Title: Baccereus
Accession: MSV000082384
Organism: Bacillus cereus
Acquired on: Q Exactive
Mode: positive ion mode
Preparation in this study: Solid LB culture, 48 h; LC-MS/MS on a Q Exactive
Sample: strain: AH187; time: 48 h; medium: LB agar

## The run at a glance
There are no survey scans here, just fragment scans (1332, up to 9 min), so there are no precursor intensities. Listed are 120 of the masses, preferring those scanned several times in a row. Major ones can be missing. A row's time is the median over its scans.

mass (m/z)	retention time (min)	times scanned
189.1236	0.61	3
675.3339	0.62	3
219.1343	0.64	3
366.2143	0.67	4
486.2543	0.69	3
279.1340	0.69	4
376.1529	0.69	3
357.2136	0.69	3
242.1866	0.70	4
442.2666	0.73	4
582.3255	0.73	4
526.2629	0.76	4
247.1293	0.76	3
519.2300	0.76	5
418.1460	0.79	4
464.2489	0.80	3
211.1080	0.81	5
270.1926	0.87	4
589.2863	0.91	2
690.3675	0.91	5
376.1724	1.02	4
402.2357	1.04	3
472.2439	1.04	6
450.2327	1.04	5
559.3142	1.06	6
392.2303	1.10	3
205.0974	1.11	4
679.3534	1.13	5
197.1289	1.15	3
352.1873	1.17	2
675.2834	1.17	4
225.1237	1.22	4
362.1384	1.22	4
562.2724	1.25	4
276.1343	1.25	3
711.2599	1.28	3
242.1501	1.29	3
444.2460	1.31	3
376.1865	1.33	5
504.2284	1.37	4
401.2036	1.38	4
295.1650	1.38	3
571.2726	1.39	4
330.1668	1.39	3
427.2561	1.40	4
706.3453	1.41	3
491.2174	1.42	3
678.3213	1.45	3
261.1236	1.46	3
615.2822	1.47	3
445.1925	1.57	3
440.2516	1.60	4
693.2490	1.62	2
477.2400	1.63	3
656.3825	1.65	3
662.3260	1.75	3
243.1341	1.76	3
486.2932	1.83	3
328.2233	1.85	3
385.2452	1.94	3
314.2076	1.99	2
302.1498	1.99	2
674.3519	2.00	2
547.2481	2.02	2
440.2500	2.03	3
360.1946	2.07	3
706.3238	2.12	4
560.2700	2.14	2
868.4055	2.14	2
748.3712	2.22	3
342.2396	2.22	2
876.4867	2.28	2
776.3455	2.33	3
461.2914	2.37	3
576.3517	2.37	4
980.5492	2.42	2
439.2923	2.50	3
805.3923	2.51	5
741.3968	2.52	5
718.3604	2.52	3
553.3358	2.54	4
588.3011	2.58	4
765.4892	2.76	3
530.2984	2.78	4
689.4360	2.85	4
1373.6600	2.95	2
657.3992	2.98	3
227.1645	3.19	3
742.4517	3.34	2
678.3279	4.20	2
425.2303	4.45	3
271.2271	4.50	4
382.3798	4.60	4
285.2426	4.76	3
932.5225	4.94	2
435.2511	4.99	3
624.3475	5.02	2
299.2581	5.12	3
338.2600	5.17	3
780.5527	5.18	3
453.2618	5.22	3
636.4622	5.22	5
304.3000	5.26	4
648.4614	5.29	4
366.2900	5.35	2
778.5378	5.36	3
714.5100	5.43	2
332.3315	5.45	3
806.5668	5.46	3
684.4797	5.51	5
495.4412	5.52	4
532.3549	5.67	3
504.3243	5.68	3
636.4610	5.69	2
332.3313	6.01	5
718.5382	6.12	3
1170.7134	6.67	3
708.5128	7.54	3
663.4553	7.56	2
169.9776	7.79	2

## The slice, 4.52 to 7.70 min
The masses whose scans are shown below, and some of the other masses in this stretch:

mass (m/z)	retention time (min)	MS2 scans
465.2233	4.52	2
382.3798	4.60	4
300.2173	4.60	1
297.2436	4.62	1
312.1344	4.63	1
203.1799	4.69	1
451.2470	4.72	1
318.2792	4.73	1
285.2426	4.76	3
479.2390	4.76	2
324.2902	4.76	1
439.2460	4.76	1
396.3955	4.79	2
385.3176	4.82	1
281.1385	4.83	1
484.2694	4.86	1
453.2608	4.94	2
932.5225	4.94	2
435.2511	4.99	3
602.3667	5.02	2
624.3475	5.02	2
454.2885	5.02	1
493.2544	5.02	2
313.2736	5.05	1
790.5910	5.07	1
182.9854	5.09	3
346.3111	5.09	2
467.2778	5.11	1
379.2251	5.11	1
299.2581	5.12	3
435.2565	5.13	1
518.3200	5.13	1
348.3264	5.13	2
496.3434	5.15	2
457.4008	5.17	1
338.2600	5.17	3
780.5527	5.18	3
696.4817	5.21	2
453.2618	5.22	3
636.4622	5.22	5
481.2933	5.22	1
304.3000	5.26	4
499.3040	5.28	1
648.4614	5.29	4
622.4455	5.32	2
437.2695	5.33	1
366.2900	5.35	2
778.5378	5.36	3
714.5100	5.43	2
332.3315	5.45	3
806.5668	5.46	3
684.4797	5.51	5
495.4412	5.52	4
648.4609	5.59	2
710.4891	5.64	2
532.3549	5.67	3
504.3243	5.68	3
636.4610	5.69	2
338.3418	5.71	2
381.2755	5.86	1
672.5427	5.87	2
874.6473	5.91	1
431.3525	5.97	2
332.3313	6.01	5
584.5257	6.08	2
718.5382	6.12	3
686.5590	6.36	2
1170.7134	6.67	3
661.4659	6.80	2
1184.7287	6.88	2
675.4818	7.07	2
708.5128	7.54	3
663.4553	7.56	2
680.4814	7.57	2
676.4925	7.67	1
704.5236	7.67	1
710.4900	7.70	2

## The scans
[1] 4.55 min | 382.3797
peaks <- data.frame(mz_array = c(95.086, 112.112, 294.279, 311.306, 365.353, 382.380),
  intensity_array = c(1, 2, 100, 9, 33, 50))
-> C23H48N3O+; most likely C23H47N3O as [M+H]+. No structure assigned. Class: Carboximidic acids and derivatives.
Peak assignments:
  382.380 C23H48N3O+ precursor
  365.353 C23H45N2O+ (NH3 lost)
  311.306 C19H39N2O+ (C4H9N lost)
  294.279 C19H36NO+ (C4H12N2 lost)

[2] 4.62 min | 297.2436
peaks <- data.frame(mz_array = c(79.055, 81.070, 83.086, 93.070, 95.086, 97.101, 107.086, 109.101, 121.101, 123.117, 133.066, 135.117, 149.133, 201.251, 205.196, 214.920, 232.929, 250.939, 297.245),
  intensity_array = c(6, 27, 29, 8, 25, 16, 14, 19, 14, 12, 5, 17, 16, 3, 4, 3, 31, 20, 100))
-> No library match. No formula scored well. By mass alone: 149.133 C11H17+, 135.117 C10H15+, 123.117 C9H15+, 121.101 C9H13+, 109.101 C8H13+, 107.086 C8H11+, 97.101 C7H13+, 95.086 C7H11+, 93.070 C7H9+, 83.086 C6H11+, 81.070 C6H9+, 79.055 C6H7+.

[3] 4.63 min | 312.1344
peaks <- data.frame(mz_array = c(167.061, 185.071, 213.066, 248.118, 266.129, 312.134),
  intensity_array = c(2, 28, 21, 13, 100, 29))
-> C17H18N3O3+; most likely C17H17N3O3 as [M+H]+. No structure assigned.
Peak assignments:
  312.134 C17H18N3O3+ precursor
  266.129 C16H16N3O+ (CH2O2 lost)
  248.118 C16H14N3+ (CH2O2 + H2O lost)
  213.066 C12H9N2O2+ (C5H9NO lost)
  185.071 C11H9N2O+
Possible structures for C17H17N3O3 [M+H]+ (probability):
  0.31 CC(C)C(NC(=O)c1cc2c(cn1)[nH]c1ccccc12)C(=O)O
  0.09 CC(C)C(NC(=O)c1nccc2c1[nH]c1ccccc12)C(=O)O (in silico)
  0.60 something else

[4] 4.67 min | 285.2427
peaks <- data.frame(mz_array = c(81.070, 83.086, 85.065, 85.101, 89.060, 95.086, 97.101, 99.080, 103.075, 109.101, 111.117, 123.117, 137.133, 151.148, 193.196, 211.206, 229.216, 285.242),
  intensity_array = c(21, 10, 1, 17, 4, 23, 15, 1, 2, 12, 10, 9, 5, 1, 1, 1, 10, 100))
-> Ion formula C17H33O3+; adduct and structure open.
Peak assignments:
  285.242 C17H33O3+ precursor
  229.216 C14H29O2+ (C3H4O lost)
  211.206 C14H27O+ (C3H6O2 lost)
  193.196 C14H25+ (C3H8O3 lost)
  151.148 C11H19+
  137.133 C10H17+
  123.117 C9H15+
  111.117 C8H15+
  109.101 C8H13+
  103.075 C5H11O2+
  99.080 C6H11O+
  97.101 C7H13+
  95.086 C7H11+
  85.101 C6H13+
  85.065 C5H9O+
  83.086 C6H11+
  81.070 C6H9+

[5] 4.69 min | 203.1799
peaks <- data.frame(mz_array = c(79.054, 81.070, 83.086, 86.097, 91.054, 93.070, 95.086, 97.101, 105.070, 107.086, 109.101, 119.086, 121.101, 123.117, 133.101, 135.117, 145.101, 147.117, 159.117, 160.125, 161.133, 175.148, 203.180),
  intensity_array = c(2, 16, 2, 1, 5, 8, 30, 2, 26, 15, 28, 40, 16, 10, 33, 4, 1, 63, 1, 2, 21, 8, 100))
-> Ion formula C15H23+; adduct and structure open.
Peak assignments:
  203.180 C15H23+ precursor
  175.148 C13H19+ (C2H4 lost)
  161.133 C12H17+ (C3H6 lost)
  147.117 C11H15+ (C4H8 lost)
  135.117 C10H15+ (C5H8 lost)
  133.101 C10H13+ (C5H10 lost)
  123.117 C9H15+ (C6H8 lost)
  121.101 C9H13+ (C6H10 lost)
  119.086 C9H11+ (C6H12 lost)
  109.101 C8H13+ (C7H10 lost)
  107.086 C8H11+ (C7H12 lost)
  105.070 C8H9+ (C7H14 lost)
  95.086 C7H11+
  93.070 C7H9+
  91.054 C7H7+
  81.070 C6H9+

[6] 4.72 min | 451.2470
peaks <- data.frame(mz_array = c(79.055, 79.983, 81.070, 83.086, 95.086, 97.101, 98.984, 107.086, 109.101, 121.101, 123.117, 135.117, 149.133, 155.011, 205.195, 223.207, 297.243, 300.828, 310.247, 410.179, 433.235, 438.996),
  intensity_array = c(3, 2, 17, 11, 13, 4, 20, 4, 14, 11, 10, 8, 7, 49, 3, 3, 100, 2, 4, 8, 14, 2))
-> Tentatively the lipid LPG 15:1 (C21H41O9P, [M+H-H2O]+).
Peak assignments:
  433.235 C21H38O7P+ (H2O lost)
  297.243 C18H33O3+
  155.011 C3H8O5P+
  149.133 C11H17+
  135.117 C10H15+
  123.117 C9H15+
  121.101 C9H13+
  109.101 C8H13+
  98.984 H4O4P+
  95.086 C7H11+
  83.086 C6H11+
  81.070 C6H9+

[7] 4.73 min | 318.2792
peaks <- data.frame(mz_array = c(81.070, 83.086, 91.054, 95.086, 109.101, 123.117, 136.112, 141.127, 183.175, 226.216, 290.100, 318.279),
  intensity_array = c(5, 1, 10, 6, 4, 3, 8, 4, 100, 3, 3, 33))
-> Ion formula C21H36NO+; adduct and structure open. Class: Benzene and substituted derivatives.
Peak assignments:
  318.279 C21H36NO+ precursor
  183.175 C12H23O+
  136.112 C9H14N+
  109.101 C8H13+
  95.086 C7H11+
  91.054 C7H7+
  81.070 C6H9+

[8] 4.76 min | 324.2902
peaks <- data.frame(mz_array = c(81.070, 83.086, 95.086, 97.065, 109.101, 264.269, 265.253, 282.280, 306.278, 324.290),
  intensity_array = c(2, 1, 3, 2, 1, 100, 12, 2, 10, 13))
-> Ion formula C20H38NO2+; adduct and structure open.
Peak assignments:
  324.290 C20H38NO2+ precursor
  306.278 C20H36NO+ (H2O lost)
  265.253 C18H33O+ (C2H5NO lost)
  264.269 C18H34N+ (C2H4O2 lost)

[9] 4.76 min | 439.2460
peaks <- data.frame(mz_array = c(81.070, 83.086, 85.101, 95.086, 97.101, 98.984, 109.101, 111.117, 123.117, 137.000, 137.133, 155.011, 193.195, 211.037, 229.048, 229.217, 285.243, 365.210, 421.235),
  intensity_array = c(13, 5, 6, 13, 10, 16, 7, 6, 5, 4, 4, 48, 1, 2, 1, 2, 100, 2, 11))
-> Ion formula C20H40O8P+; adduct and structure open. Class: Glycerophospholipids.
Peak assignments:
  421.235 C20H38O7P+ (H2O lost)
  285.243 C17H33O3+
  155.011 C3H8O5P+
  123.117 C9H15+
  111.117 C8H15+
  109.101 C8H13+
  98.984 H4O4P+
  97.101 C7H13+
  95.086 C7H11+
  85.101 C6H13+
  83.086 C6H11+
  81.070 C6H9+

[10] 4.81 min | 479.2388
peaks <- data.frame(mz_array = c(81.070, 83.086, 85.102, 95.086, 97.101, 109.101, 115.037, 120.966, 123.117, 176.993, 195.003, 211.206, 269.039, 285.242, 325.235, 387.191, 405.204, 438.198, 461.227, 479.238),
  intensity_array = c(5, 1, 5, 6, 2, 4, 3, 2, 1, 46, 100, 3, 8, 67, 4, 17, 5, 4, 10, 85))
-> [M+Na]+ of LPG 14:0, C20H41O9P.
Peak assignments:
  479.238 C20H41NaO9P+ precursor
  461.227 C20H39NaO8P+ (H2O lost)
  405.204 C19H34O7P+
  387.191 C17H33NaO6P+ (C3H8O3 lost)
  285.242 C17H33O3+
  269.039 C6H15NaO8P+
  195.003 C3H9NaO6P+
  176.993 C3H7NaO5P+
  109.101 C8H13+
  95.086 C7H11+
  85.102 C6H13+
  81.070 C6H9+

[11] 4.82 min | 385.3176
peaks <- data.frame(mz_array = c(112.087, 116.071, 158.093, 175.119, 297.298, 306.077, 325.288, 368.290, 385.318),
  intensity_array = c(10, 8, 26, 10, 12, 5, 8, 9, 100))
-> C20H41N4O3+; most likely C20H40N4O3 as [M+H]+. No structure assigned. Class: Carboxylic acids and derivatives.
Peak assignments:
  385.318 C20H41N4O3+ precursor
  368.290 C20H38N3O3+ (NH3 lost)
  175.119 C6H15N4O2+
  158.093 C6H12N3O2+
  116.071 C5H10NO2+
  112.087 C5H10N3+
Possible structures for C20H40N4O3 [M+H]+ (probability):
  0.21 C14:0 N-Acyl Arginine, CCCCCCCCCCCCCC(=O)NC(CCCN=C(N)N)C(=O)O
  0.79 something else

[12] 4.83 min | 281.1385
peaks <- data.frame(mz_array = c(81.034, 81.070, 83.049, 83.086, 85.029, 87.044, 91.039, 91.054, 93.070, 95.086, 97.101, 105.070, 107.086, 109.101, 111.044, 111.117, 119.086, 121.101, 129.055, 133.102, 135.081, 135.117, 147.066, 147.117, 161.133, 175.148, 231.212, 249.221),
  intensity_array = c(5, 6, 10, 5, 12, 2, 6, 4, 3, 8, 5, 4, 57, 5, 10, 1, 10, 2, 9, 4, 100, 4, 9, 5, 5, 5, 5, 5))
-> Ion formula C15H21O5+; adduct and structure open.
Peak assignments:
  175.148 C13H19+
  161.133 C12H17+
  147.117 C11H15+
  147.066 C6H11O4+
  135.117 C10H15+
  135.081 C9H11O+
  133.102 C10H13+
  129.055 C6H9O3+
  119.086 C9H11+
  111.044 C6H7O2+
  109.101 C8H13+
  107.086 C8H11+
  105.070 C8H9+
  97.101 C7H13+
  95.086 C7H11+
  91.039 C3H7O3+
  85.029 C4H5O2+
  83.086 C6H11+
  83.049 C5H7O+
  81.070 C6H9+
  81.034 C5H5O+
Possible structures for C15H22O6 [M+H-H2O]+ (probability):
  0.09 Cc1ccc(C2OC(CO)C(O)C(C(O)CO)O2)cc1C
  0.05 Cc1ccc(C2OCC(O)C(C(O)C(O)CO)O2)c(C)c1
  0.86 something else

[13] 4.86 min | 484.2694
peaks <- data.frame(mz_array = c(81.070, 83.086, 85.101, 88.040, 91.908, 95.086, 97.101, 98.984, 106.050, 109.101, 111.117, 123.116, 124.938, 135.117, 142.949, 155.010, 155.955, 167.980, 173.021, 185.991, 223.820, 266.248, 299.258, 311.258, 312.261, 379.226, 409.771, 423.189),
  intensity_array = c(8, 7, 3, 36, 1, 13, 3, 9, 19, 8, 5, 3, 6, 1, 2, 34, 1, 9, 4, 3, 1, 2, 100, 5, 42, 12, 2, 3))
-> Tentatively the lipid LPS 15:0 (C21H42NO9P, [M+H]+).
Peak assignments:
  379.226 C18H36O6P+
  311.258 C19H35O3+
  299.258 C18H35O3+
  173.021 C3H10O6P+
  155.010 C3H8O5P+
  111.117 C8H15+
  109.101 C8H13+
  106.050 C3H8NO3+
  98.984 H4O4P+
  95.086 C7H11+
  88.040 C3H6NO2+
  83.086 C6H11+
  81.070 C6H9+

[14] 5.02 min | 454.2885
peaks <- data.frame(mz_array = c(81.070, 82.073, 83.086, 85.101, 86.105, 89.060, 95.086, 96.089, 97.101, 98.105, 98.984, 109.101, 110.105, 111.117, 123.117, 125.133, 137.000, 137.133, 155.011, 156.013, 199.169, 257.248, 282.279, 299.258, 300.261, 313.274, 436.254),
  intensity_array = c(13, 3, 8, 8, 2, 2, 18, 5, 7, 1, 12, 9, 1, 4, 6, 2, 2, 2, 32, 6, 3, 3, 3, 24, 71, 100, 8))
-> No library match. No formula scored well. By mass alone: 123.117 C9H15+, 109.101 C8H13+, 97.101 C7H13+, 95.086 C7H11+, 85.101 C6H13+, 83.086 C6H11+, 81.070 C6H9+.

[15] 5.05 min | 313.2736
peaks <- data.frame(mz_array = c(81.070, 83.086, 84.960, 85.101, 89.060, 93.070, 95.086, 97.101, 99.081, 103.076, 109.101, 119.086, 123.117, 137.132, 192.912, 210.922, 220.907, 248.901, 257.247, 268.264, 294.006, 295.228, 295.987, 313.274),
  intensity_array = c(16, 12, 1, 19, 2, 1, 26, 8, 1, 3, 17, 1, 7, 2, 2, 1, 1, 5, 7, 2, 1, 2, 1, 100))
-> Probably MG 16:0, C19H38O4, as [M+H-H2O]+.
Peak assignments:
  313.274 C19H37O3+ precursor
  257.247 C16H33O2+ (C3H4O lost)
  137.132 C10H17+
  123.117 C9H15+
  119.086 C9H11+
  109.101 C8H13+
  103.076 C5H11O2+
  97.101 C7H13+
  95.086 C7H11+
  93.070 C7H9+
  85.101 C6H13+
  83.086 C6H11+
  81.070 C6H9+

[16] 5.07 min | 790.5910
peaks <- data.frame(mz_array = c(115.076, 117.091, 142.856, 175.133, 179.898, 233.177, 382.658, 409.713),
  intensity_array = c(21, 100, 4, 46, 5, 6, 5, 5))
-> [M+NH4]+ of C39H80O14, probably CC(O)COC(C)COC(C)COC(C)COC(C)COC(C)COC(C)COC(C)COC(C)COC(C)COC(C)COC(C)COC(C)CO. Class: Organooxygen compounds.
Peak assignments:
  175.133 C9H19O3+
  117.091 C6H13O2+
  115.076 C6H11O2+
Possible structures for C39H80O14 [M+NH4]+ (probability):
  0.74 CC(O)COC(C)COC(C)COC(C)COC(C)COC(C)COC(C)COC(C)COC(C)COC(C)COC(C)COC(C)COC(C)CO
  0.26 something else

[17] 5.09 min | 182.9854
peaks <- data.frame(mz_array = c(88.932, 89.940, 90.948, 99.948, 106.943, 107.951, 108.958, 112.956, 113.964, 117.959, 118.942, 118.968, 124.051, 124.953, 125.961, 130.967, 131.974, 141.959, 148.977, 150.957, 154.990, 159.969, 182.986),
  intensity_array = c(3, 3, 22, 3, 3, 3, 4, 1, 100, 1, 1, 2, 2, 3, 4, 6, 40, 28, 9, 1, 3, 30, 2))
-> Reads as inorganic or metal-containing ion.

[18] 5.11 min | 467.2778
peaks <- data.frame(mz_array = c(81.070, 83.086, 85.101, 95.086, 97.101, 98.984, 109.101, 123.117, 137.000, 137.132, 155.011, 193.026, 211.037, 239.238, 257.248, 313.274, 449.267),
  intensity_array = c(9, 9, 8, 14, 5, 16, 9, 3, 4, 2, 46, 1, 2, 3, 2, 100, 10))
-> Best ion formula, uncertain: C22H44O8P+.
Peak assignments:
  449.267 C22H42O7P+ (H2O lost)
  313.274 C19H37O3+
  155.011 C3H8O5P+
  137.000 C3H6O4P+
  109.101 C8H13+
  98.984 H4O4P+
  97.101 C7H13+
  95.086 C7H11+
  85.101 C6H13+
  83.086 C6H11+
  81.070 C6H9+

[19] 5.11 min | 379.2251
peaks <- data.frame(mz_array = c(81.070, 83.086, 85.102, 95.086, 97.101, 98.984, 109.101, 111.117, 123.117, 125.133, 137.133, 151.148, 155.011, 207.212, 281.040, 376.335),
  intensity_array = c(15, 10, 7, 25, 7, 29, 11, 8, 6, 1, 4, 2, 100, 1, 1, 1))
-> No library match. Ranked ion formulas (unconfirmed): C18H36O6P+, score 0.64; C23H32NaO3+, score 0.09. If right, neutral C18H35O6P, [M+H]+. Under C18H36O6P+: fragments: 155.011 C3H8O5P+, 123.117 C9H15+, 111.117 C8H15+, 109.101 C8H13+, 98.984 H4O4P+, 97.101 C7H13+, 95.086 C7H11+, 85.102 C6H13+, 83.086 C6H11+, 81.070 C6H9+.

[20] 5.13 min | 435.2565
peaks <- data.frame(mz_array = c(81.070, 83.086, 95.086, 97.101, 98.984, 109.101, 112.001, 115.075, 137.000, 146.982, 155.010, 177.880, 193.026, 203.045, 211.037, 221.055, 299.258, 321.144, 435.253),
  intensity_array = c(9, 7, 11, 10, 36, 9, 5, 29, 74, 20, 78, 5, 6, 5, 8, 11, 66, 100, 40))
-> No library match. No formula scored well. By mass alone: 115.075 C6H11O2+, 109.101 C8H13+, 97.101 C7H13+, 95.086 C7H11+, 83.086 C6H11+, 81.070 C6H9+.

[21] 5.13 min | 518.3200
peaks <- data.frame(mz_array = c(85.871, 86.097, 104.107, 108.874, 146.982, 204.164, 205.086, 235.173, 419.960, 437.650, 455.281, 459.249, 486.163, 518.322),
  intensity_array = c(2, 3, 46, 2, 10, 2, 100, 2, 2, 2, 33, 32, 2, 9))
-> Tentatively the lipid LPC 16:0 (C24H50NO7P, [M+Na]+).
Peak assignments:
  518.322 C24H50NNaO7P+ precursor
  459.249 C21H41NaO7P+ (C3H9N lost)
  205.086 C12H13O3+
  146.982 C2H5NaO4P+
  104.107 C5H14NO+

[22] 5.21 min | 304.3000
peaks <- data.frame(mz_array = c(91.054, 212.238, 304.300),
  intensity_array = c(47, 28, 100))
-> Benzododecinium, CCCCCCCCCCCC[N+](C)(C)Cc1ccccc1 or a close isomer (C21H38N, [M]+). Class: Benzene and substituted derivatives.
Peak assignments:
  304.300 C21H38N+ precursor
  212.238 C14H30N+ (C7H8 lost)
  91.054 C7H7+

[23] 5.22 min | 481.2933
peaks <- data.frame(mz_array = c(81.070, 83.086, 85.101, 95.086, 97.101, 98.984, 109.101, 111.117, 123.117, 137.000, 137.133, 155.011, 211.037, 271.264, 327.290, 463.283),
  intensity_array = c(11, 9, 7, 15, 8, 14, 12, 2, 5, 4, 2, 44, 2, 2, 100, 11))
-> Best ion formula, uncertain: C23H46O8P+. Class: Glycerophospholipids.
Peak assignments:
  463.283 C23H44O7P+ (H2O lost)
  327.290 C20H39O3+
  155.011 C3H8O5P+
  123.117 C9H15+
  109.101 C8H13+
  98.984 H4O4P+
  97.101 C7H13+
  95.086 C7H11+
  85.101 C6H13+
  83.086 C6H11+
  81.070 C6H9+

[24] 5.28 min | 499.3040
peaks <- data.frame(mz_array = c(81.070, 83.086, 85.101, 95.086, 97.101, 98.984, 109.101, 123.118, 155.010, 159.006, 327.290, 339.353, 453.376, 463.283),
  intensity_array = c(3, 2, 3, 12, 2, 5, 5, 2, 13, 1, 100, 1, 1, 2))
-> Tentatively the lipid LPG 17:0 (C23H47O9P, [M+H]+).
Peak assignments:
  327.290 C20H39O3+
  155.010 C3H8O5P+
  109.101 C8H13+
  98.984 H4O4P+
  95.086 C7H11+

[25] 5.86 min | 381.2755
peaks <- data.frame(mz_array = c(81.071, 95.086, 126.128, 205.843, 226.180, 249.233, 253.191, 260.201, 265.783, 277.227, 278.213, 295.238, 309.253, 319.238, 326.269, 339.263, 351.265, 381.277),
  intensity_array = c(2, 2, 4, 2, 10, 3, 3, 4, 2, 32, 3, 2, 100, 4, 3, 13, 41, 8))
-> Best ion formula, uncertain: C21H37N2O4+.
Peak assignments:
  381.277 C21H37N2O4+ precursor
  351.265 C20H35N2O3+ (CH2O lost)
  319.238 C19H31N2O2+ (C2H6O2 lost)
  309.253 C18H33N2O2+ (C3H4O2 lost)
  277.227 C17H29N2O+
  260.201 C17H26NO+
  226.180 C13H24NO2+
  126.128 C8H16N+

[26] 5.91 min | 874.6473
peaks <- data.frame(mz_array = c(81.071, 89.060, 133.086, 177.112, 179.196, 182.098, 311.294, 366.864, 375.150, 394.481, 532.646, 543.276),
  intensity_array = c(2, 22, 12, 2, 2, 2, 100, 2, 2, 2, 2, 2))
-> C44H92NO15+; most likely C44H88O15 as [M+NH4]+. No structure assigned.
Peak assignments:
  311.294 C20H39O2+
  133.086 C6H13O3+
  89.060 C4H9O2+
Possible structures for C44H88O15 [M+NH4]+ (probability):
  0.22 CCCCCCCCCCCCCCCCCC(=O)OCCOCCOCCOCCOCCOCCOCCOCCOCCOCCOCCOCCOCCO (in silico)
  0.78 something else

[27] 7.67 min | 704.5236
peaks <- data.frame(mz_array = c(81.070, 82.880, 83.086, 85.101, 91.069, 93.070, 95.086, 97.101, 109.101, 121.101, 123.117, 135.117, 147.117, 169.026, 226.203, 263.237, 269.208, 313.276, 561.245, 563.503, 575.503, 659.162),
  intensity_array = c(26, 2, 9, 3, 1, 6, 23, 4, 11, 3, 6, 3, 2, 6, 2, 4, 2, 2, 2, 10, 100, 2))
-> Tentatively CCCCCC=CCC=CCCCCCCCC(=O)OC(COC(=O)CCCCCCCCCCCCCCC)COP(=O)(O)OC or a related isomer (C38H71O8P, [M+NH4]+). Class: Glycerophospholipids.
Peak assignments:
  575.503 C37H67O4+
  563.503 C36H67O4+
  169.026 C4H10O5P+
  123.117 C9H15+
  109.101 C8H13+
  95.086 C7H11+
  93.070 C7H9+
  83.086 C6H11+
  81.070 C6H9+

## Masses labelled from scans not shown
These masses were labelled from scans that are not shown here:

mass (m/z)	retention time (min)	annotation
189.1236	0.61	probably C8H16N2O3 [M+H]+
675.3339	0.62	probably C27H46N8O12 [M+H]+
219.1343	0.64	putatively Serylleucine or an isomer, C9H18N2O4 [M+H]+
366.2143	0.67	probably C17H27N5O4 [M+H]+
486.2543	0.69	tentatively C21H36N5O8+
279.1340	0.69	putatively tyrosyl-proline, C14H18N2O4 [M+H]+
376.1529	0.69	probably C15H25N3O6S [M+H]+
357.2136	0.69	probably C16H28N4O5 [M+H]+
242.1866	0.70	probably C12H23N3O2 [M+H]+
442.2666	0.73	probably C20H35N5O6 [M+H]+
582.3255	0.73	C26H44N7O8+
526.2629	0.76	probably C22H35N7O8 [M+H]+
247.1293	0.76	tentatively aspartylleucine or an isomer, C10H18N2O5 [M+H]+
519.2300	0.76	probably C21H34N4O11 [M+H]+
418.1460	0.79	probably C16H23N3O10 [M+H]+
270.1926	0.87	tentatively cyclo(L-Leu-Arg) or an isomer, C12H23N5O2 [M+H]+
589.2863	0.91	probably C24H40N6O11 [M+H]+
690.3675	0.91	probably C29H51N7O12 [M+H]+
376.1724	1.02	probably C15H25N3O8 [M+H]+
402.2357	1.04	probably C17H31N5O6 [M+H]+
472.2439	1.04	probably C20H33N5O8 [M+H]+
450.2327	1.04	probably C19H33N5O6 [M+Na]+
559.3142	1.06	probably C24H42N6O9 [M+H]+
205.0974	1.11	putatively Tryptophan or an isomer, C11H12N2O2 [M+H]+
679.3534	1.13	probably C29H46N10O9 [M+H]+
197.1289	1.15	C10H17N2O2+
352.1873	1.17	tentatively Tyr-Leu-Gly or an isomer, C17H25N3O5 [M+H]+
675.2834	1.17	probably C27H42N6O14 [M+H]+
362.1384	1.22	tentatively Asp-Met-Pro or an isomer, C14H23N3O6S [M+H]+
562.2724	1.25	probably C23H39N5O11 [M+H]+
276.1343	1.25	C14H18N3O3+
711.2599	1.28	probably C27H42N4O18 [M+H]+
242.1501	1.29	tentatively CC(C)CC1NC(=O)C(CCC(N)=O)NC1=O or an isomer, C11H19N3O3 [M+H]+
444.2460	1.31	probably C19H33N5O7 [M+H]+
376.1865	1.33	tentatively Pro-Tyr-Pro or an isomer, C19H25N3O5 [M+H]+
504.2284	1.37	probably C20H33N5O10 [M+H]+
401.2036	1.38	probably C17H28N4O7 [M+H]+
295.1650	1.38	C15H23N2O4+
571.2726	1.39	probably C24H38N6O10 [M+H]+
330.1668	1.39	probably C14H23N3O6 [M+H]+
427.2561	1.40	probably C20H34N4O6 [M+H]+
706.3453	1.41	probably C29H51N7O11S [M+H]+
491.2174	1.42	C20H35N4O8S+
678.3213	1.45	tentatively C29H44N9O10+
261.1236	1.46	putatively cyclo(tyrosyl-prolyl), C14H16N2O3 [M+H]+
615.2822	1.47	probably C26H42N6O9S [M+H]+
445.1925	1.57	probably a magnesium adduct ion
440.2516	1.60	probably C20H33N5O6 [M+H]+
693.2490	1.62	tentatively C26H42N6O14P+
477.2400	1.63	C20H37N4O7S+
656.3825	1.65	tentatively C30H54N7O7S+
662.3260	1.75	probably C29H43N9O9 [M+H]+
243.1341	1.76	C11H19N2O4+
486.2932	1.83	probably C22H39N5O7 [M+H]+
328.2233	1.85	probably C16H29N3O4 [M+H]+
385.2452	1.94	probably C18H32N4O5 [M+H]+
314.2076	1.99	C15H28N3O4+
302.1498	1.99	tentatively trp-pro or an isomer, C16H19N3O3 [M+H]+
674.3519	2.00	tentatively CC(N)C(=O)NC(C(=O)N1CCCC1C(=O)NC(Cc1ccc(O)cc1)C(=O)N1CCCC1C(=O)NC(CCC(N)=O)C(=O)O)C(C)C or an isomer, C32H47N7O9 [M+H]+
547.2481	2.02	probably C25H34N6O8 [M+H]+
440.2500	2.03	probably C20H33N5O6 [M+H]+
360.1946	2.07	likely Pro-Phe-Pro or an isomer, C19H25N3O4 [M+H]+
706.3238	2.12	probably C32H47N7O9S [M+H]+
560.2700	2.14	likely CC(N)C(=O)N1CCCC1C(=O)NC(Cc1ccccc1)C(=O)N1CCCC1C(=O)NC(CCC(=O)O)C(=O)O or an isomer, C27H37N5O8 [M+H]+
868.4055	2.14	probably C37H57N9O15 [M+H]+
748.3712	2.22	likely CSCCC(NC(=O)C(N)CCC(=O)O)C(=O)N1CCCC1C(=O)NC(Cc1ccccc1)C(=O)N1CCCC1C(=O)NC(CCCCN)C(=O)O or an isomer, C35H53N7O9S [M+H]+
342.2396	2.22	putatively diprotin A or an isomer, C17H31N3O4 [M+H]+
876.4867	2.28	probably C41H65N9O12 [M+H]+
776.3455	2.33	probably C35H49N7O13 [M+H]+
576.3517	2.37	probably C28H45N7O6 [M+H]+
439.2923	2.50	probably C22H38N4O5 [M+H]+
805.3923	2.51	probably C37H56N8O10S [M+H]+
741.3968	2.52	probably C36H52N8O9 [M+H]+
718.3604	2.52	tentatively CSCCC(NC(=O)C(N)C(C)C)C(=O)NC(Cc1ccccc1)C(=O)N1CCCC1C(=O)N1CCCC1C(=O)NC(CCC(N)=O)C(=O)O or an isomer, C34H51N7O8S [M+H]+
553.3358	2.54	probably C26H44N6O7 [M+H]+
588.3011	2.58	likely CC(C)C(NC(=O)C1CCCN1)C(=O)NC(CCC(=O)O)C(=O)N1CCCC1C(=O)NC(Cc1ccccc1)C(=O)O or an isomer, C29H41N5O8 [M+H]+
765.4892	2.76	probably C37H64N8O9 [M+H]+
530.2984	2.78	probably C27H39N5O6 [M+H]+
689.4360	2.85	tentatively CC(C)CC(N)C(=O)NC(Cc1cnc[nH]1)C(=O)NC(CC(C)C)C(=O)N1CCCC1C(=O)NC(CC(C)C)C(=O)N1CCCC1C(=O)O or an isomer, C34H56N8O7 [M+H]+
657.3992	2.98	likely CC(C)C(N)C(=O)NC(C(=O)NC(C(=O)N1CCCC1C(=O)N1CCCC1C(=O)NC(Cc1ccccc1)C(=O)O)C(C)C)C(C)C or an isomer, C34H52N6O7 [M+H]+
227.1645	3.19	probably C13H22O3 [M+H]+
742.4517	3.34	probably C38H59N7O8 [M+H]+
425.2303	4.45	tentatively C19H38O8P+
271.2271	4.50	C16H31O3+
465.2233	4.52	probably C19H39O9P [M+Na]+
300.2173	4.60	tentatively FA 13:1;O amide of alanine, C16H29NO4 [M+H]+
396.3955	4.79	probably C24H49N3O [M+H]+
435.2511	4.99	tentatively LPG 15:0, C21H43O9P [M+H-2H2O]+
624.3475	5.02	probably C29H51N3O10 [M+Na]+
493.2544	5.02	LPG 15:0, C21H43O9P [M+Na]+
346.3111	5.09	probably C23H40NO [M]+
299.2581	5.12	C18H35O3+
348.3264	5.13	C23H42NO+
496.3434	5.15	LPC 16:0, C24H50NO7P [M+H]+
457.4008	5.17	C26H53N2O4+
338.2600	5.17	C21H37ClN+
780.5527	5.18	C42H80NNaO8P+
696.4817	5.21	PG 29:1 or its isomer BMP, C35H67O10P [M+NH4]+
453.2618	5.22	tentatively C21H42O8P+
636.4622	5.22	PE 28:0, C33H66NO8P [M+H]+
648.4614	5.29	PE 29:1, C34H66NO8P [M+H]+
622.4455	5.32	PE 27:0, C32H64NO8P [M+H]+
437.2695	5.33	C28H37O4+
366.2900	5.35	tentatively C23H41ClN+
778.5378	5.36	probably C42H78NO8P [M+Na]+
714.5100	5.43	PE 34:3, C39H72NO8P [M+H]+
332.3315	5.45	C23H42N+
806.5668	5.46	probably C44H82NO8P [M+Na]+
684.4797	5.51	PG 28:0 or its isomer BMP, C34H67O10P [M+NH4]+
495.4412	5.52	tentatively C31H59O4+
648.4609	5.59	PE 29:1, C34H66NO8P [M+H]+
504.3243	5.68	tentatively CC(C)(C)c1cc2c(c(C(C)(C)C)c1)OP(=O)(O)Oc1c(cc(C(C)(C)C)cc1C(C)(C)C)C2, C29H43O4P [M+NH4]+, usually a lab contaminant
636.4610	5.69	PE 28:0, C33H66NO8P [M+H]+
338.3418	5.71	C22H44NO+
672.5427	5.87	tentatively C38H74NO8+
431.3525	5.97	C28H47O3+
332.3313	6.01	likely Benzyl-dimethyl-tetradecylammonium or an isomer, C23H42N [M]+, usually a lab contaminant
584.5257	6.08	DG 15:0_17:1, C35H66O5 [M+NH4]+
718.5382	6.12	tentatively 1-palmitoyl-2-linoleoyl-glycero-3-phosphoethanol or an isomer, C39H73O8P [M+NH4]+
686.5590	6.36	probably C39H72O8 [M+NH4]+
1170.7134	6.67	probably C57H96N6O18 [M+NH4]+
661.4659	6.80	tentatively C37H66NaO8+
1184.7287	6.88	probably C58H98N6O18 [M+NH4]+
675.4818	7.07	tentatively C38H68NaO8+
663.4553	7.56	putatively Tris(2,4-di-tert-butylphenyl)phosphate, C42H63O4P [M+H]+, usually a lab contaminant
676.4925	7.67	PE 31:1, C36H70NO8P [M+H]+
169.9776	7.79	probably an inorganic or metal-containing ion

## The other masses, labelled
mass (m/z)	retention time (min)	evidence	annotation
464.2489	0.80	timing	probably [M+Na]+ of the molecule that gives 442.2666 (C20H35N5O6)
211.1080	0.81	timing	probably [M+H-2H2O]+ of the molecule that gives 247.1293 (tentatively aspartylleucine or an isomer)
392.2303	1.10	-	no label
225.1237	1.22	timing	probably [M+H-NH3]+ of the molecule that gives 242.1501 (tentatively CC(C)CC1NC(=O)C(CCC(N)=O)NC1=O or an isomer)
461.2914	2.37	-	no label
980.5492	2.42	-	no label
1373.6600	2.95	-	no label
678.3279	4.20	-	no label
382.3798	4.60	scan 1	probably C23H47N3O [M+H]+
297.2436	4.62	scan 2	no label
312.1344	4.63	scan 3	probably C17H17N3O3 [M+H]+
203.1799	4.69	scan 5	C15H23+
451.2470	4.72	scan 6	tentatively LPG 15:1, C21H41O9P [M+H-H2O]+
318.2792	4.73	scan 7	C21H36NO+
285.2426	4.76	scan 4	C17H33O3+
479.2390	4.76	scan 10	LPG 14:0, C20H41O9P [M+Na]+
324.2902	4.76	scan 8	C20H38NO2+
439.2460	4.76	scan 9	C20H40O8P+
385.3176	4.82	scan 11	probably C20H40N4O3 [M+H]+
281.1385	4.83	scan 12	C15H21O5+
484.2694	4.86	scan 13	tentatively LPS 15:0, C21H42NO9P [M+H]+
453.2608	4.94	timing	probably [M+H-H2O]+ of the molecule that gives 435.2511 (tentatively LPG 15:0)
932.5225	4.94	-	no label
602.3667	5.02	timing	probably [M+H]+ of the molecule that gives 624.3475 (C29H51N3O10)
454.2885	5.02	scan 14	no label
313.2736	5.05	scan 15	likely MG 16:0, C19H38O4 [M+H-H2O]+
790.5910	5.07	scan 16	likely CC(O)COC(C)COC(C)COC(C)COC(C)COC(C)COC(C)COC(C)COC(C)COC(C)COC(C)COC(C)COC(C)CO, C39H80O14 [M+NH4]+, usually a lab contaminant
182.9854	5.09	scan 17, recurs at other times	probably an inorganic or metal-containing ion (perhaps background, or a peak's tail)
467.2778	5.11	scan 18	tentatively C22H44O8P+
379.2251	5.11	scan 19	no label
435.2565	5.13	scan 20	no label
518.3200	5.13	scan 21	tentatively LPC 16:0, C24H50NO7P [M+Na]+
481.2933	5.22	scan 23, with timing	probably [M+H-H2O]+ of the molecule that gives 499.3040 (tentatively LPG 17:0)
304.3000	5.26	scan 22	Benzododecinium or an isomer, C21H38N [M]+, usually a lab contaminant
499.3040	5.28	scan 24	tentatively LPG 17:0, C23H47O9P [M+H]+
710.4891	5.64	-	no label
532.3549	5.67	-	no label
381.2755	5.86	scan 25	tentatively C21H37N2O4+
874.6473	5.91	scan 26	probably C44H88O15 [M+NH4]+
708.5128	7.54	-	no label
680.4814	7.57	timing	probably [M+NH4]+ of the molecule that gives 663.4553 (putatively Tris(2,4-di-tert-butylphenyl)phosphate), usually a lab contaminant
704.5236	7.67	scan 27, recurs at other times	tentatively CCCCCC=CCC=CCCCCCCCC(=O)OC(COC(=O)CCCCCCCCCCCCCCC)COP(=O)(O)OC or an isomer, C38H71O8P [M+NH4]+ (perhaps background, or a peak's tail)
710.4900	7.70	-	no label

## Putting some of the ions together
- At 0.73 min, 2 masses probably come from one molecule, C20H35N5O6: 442.2666 [M+H]+ and 464.2489 [M+Na]+.
- At 0.76 min, 2 masses probably come from one molecule, tentatively aspartylleucine or an isomer (C10H18N2O5): 247.1293 [M+H]+ and 211.1080 [M+H-2H2O]+.
- At 1.29 min, 2 masses probably come from one molecule, tentatively CC(C)CC1NC(=O)C(CCC(N)=O)NC1=O or an isomer (C11H19N3O3): 242.1501 [M+H]+ and 225.1237 [M+H-NH3]+.
- At 4.99 min, 2 masses probably come from one molecule, tentatively LPG 15:0 (C21H43O9P): 435.2511 [M+H-2H2O]+ and 453.2608 [M+H-H2O]+.
- At 5.02 min, 2 masses probably come from one molecule, C29H51N3O10: 624.3475 [M+Na]+ and 602.3667 [M+H]+.
- At 5.28 min, 2 masses probably come from one molecule, tentatively LPG 17:0 (C23H47O9P): 499.3040 [M+H]+ and 481.2933 [M+H-H2O]+.
- At 7.56 min, 2 masses probably come from one molecule, putatively Tris(2,4-di-tert-butylphenyl)phosphate (C42H63O4P), usually a lab contaminant: 663.4553 [M+H]+ and 680.4814 [M+NH4]+.